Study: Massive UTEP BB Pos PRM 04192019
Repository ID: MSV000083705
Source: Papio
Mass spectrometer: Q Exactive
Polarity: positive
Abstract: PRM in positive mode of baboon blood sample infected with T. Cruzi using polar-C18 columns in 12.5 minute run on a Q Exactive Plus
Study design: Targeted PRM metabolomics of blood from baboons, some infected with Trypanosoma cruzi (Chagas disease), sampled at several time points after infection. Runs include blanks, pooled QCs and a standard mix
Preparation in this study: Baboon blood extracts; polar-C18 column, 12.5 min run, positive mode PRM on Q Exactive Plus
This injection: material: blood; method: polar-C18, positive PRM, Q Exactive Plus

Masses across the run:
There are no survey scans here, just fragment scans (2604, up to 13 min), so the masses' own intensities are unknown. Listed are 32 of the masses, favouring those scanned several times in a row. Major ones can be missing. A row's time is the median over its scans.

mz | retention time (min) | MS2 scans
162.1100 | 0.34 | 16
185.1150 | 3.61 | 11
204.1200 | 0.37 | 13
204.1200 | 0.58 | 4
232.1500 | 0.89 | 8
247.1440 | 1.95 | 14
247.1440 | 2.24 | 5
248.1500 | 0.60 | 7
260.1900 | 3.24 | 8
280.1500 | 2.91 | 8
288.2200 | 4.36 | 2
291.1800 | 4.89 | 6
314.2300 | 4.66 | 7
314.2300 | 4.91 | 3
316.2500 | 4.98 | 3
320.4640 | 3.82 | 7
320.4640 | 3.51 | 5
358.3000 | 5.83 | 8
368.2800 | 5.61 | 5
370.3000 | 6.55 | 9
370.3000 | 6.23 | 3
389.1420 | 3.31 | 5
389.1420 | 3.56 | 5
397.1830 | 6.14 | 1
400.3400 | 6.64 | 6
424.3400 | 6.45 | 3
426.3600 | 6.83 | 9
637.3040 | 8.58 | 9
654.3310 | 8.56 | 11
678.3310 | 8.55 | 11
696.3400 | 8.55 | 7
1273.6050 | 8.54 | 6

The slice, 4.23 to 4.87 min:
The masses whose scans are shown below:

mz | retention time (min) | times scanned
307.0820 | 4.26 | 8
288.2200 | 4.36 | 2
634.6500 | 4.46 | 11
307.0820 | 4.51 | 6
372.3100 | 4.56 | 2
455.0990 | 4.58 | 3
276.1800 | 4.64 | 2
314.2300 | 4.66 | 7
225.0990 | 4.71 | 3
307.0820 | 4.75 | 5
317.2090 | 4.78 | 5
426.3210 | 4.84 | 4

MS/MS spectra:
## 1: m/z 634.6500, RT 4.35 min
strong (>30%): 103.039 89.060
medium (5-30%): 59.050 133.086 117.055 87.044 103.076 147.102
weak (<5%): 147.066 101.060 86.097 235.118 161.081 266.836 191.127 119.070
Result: Low-mass fragments fit 117.055 C5H9O3+, 103.039 C4H7O3+, 89.060 C4H9O2+, 87.044 C4H7O2+, 59.050 C3H7O+. Formula: undetermined. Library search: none.

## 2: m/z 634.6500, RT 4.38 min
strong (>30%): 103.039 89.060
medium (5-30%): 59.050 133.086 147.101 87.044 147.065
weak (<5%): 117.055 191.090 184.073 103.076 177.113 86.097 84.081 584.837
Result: Low-mass fragments fit 103.039 C4H7O3+, 89.060 C4H9O2+, 87.044 C4H7O2+, 59.050 C3H7O+. Formula: undetermined. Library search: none.

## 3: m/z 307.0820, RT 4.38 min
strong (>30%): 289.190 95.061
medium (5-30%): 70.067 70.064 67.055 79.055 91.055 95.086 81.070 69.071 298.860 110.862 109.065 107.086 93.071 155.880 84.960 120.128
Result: Ion formula probably C16H11N4O3+. This scan alone may not settle the call.

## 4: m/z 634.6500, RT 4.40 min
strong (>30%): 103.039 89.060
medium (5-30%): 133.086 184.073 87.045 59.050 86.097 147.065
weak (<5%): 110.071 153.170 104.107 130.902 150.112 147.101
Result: Low-mass fragments fit 103.039 C4H7O3+, 89.060 C4H9O2+, 87.045 C4H7O2+, 86.097 C5H12N+, 59.050 C3H7O+. Formula: undetermined. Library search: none.

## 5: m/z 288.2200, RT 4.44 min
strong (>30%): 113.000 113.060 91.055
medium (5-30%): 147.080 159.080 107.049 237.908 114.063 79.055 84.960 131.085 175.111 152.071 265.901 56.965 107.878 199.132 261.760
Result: Low-mass fragments fit 79.055 C6H7+. Formula: undetermined. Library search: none.

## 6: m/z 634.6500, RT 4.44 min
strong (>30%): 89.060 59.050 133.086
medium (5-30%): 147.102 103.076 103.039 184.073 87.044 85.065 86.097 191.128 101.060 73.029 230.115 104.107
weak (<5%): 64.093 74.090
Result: Low-mass fragments fit 104.107 C5H14NO+, 103.039 C4H7O3+, 89.060 C4H9O2+, 87.044 C4H7O2+, 86.097 C5H12N+, 73.029 C3H5O2+, 59.050 C3H7O+. Formula: undetermined. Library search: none.

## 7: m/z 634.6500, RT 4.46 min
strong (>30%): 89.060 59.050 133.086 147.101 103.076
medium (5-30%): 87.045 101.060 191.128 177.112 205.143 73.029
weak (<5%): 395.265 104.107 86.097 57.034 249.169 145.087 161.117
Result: Low-mass fragments fit 89.060 C4H9O2+, 87.045 C4H7O2+, 73.029 C3H5O2+, 59.050 C3H7O+. Formula: undetermined. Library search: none.

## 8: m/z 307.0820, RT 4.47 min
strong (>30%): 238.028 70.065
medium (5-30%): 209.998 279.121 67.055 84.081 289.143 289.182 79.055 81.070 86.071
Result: Low-mass fragments fit 86.071 C3H8N3+, 84.081 C5H10N+, 81.070 C6H9+, 79.055 C6H7+, 70.065 C4H8N+, 67.055 C5H7+. Formula: undetermined. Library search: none.

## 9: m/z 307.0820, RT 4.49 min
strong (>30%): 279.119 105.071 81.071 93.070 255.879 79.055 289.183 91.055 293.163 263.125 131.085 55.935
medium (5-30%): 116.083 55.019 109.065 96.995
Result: Ion formula probably C16H11N4O3+. This spectrum alone may not be enough to confirm it.

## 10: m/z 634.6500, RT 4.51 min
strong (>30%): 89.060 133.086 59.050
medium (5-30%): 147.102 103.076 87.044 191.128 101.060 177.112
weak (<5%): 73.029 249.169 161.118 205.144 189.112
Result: Low-mass fragments fit 89.060 C4H9O2+, 87.044 C4H7O2+, 59.050 C3H7O+. Formula: undetermined. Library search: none.

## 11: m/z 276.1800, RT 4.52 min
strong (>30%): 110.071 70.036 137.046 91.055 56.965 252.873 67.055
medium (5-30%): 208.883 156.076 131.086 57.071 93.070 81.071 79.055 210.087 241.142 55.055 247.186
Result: Ion formula probably C13H26NO5+. This spectrum alone may not be enough to confirm it. Estimated probability 0.56.
Assigned peaks: 55.055: C4H7+ | 57.071: C4H9+ | 67.055: C5H7+ | 79.055: C6H7+ | 81.071: C6H9+ | 91.055: C7H7+ | 93.070: C7H9+ | 131.086: C10H11+ | 137.046: C4H9O5+ | 241.142: C13H21O4+ (H2O + NH3 lost)

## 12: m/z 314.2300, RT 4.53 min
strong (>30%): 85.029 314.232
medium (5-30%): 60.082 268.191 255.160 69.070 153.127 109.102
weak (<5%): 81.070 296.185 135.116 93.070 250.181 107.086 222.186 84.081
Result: Ion formula probably C17H32NO4+. Estimated probability 0.76.
Assigned peaks: 60.082: C3H10N+ | 69.070: C5H9+ | 85.029: C4H5O2+ | 109.102: C8H13+ | 153.127: C10H17O+ | 255.160: C14H23O4+ (C3H9N lost) | 268.191: C15H26NO3+ (C2H6O lost) | 314.232: precursor

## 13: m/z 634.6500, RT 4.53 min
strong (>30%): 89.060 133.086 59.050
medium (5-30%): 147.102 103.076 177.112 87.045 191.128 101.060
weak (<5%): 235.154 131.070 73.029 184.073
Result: Low-mass fragments fit 89.060 C4H9O2+, 87.045 C4H7O2+, 59.050 C3H7O+. Formula: undetermined. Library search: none.

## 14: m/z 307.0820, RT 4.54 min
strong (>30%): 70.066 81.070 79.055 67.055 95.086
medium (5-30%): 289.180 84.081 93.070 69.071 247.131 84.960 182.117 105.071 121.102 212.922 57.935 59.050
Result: Low-mass fragments fit 121.102 C9H13+, 105.071 C8H9+, 95.086 C7H11+, 93.070 C7H9+, 84.081 C5H10N+, 81.070 C6H9+, 79.055 C6H7+, 70.066 C4H8N+, 69.071 C5H9+, 67.055 C5H7+, 59.050 C3H7O+. Formula: undetermined. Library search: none.

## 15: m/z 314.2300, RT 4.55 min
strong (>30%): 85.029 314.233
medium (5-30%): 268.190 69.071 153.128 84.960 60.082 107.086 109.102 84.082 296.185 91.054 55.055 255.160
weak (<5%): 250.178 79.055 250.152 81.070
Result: Ion formula probably C17H32NO4+. Estimated probability 0.76.
Assigned peaks: 55.055: C4H7+ | 60.082: C3H10N+ | 69.071: C5H9+ | 79.055: C6H7+ | 81.070: C6H9+ | 84.082: C5H10N+ | 85.029: C4H5O2+ | 91.054: C7H7+ | 107.086: C8H11+ | 109.102: C8H13+ | 153.128: C10H17O+ | 255.160: C14H23O4+ (C3H9N lost) | 268.190: C15H26NO3+ (C2H6O lost) | 314.233: precursor

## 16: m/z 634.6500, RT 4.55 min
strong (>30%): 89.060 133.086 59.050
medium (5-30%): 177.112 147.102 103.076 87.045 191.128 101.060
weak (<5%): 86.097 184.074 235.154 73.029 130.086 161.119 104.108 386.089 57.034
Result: Low-mass fragments fit 89.060 C4H9O2+, 87.045 C4H7O2+, 59.050 C3H7O+. Formula: undetermined. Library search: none.

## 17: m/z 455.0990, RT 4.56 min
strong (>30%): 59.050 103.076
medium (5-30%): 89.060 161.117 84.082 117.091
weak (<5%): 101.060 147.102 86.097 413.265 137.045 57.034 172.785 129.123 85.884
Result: Low-mass fragments fit 89.060 C4H9O2+, 84.082 C5H10N+, 59.050 C3H7O+. Formula: undetermined. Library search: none.

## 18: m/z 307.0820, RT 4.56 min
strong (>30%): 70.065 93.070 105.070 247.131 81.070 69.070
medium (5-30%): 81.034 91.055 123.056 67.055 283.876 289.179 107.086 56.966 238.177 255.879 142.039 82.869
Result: Ion formula probably C16H11N4O3+. This spectrum alone may not be enough to confirm it.

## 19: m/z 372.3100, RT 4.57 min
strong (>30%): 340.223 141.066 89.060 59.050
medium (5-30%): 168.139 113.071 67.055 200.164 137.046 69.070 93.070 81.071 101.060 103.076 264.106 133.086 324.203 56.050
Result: Ion formula probably C21H42NO4+. This scan alone may not settle the call.

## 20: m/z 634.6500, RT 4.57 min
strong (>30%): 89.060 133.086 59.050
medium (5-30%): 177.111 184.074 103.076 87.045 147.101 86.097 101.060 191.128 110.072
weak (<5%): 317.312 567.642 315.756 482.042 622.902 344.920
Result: Low-mass fragments fit 89.060 C4H9O2+, 87.045 C4H7O2+, 86.097 C5H12N+, 59.050 C3H7O+. Formula: undetermined. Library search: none.

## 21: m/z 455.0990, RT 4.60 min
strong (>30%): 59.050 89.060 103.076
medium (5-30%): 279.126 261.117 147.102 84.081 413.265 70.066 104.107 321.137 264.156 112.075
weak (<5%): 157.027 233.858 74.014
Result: Low-mass fragments fit 104.107 C5H14NO+, 89.060 C4H9O2+, 84.081 C5H10N+, 70.066 C4H8N+, 59.050 C3H7O+. Formula: undetermined. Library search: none.

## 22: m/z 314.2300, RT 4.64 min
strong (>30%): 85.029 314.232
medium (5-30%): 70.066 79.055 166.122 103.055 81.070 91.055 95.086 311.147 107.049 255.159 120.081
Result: Ion formula probably C17H32NO4+. Estimated probability 0.74.
Assigned peaks: 70.066: C4H8N+ | 79.055: C6H7+ | 81.070: C6H9+ | 85.029: C4H5O2+ | 91.055: C7H7+ | 95.086: C7H11+ | 103.055: C8H7+ | 107.049: C7H7O+ | 120.081: C8H10N+ | 166.122: C10H16NO+ | 255.159: C14H23O4+ (C3H9N lost) | 314.232: precursor

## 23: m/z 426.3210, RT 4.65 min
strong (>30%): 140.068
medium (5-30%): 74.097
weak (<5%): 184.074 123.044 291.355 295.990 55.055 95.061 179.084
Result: Ion formula probably C24H44NO5+. This scan alone may not settle the call. Much of the strong signal is not assigned to this ion.

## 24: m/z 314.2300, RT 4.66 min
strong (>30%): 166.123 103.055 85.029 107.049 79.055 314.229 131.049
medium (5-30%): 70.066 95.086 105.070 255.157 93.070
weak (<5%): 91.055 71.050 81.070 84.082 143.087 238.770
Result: Ion formula probably C17H32NO4+. This scan alone may not settle the call. Estimated probability 0.69.
Assigned peaks: 70.066: C4H8N+ | 71.050: C4H7O+ | 79.055: C6H7+ | 81.070: C6H9+ | 85.029: C4H5O2+ | 91.055: C7H7+ | 93.070: C7H9+ | 95.086: C7H11+ | 103.055: C8H7+ | 105.070: C8H9+ | 107.049: C7H7O+ | 131.049: C9H7O+ | 166.123: C10H16NO+

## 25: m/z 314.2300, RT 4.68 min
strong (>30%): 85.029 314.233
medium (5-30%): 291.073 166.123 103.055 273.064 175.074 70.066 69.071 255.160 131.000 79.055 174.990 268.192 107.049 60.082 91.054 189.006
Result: Ion formula probably C17H32NO4+. Estimated probability 0.64.
Assigned peaks: 60.082: C3H10N+ | 69.071: C5H9+ | 70.066: C4H8N+ | 79.055: C6H7+ | 85.029: C4H5O2+ | 91.054: C7H7+ | 103.055: C8H7+ | 107.049: C7H7O+ | 166.123: C10H16NO+ | 255.160: C14H23O4+ (C3H9N lost) | 268.192: C15H26NO3+ (C2H6O lost) | 314.233: precursor

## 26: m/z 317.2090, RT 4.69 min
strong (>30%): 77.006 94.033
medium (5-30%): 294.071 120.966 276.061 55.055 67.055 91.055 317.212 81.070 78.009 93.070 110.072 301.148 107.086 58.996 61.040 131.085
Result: Ion formula probably C20H29O3+. Much of the strong signal is not assigned to this ion.

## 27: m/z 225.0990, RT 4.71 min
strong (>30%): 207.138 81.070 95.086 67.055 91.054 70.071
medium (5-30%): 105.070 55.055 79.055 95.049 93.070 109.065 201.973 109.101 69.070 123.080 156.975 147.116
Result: Low-mass fragments fit 105.070 C8H9+, 95.086 C7H11+, 93.070 C7H9+, 91.054 C7H7+, 81.070 C6H9+, 79.055 C6H7+, 69.070 C5H9+, 67.055 C5H7+, 55.055 C4H7+. Formula: undetermined. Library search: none.

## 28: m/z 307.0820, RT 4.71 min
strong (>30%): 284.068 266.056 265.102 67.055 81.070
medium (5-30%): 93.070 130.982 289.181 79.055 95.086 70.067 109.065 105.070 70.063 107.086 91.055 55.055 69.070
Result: Ion formula probably C16H11N4O3+. This spectrum alone may not be enough to confirm it.

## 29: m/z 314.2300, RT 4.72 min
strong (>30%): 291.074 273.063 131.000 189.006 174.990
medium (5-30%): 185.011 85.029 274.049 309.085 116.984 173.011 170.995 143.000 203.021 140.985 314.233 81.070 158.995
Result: Ion formula probably C17H32NO4+. This scan alone may not settle the call. Much of the strong signal is not assigned to this ion.

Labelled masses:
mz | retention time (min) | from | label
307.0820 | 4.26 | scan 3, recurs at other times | tentatively C16H11N4O3+ (perhaps background, or a peak's tail)
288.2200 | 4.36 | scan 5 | not assigned
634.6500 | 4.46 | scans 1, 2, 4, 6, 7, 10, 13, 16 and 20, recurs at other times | not assigned (perhaps background, or a peak's tail)
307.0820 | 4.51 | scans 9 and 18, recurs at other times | tentatively C16H11N4O3+ (perhaps background, or a peak's tail)
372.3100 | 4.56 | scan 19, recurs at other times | tentatively C21H42NO4+ (perhaps background, or a peak's tail)
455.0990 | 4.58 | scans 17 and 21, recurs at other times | not assigned (perhaps background, or a peak's tail)
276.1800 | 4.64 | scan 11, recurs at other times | tentatively C13H26NO5+ (perhaps background, or a peak's tail)
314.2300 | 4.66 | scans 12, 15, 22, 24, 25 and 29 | tentatively C17H32NO4+
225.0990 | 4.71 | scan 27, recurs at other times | not assigned (perhaps background, or a peak's tail)
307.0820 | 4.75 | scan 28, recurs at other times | tentatively C16H11N4O3+ (perhaps background, or a peak's tail)
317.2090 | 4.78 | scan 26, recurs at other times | tentatively C20H29O3+ (the spectrum may be mixed) (perhaps background, or a peak's tail)
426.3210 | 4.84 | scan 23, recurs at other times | tentatively C24H44NO5+ (the spectrum may be mixed) (perhaps background, or a peak's tail)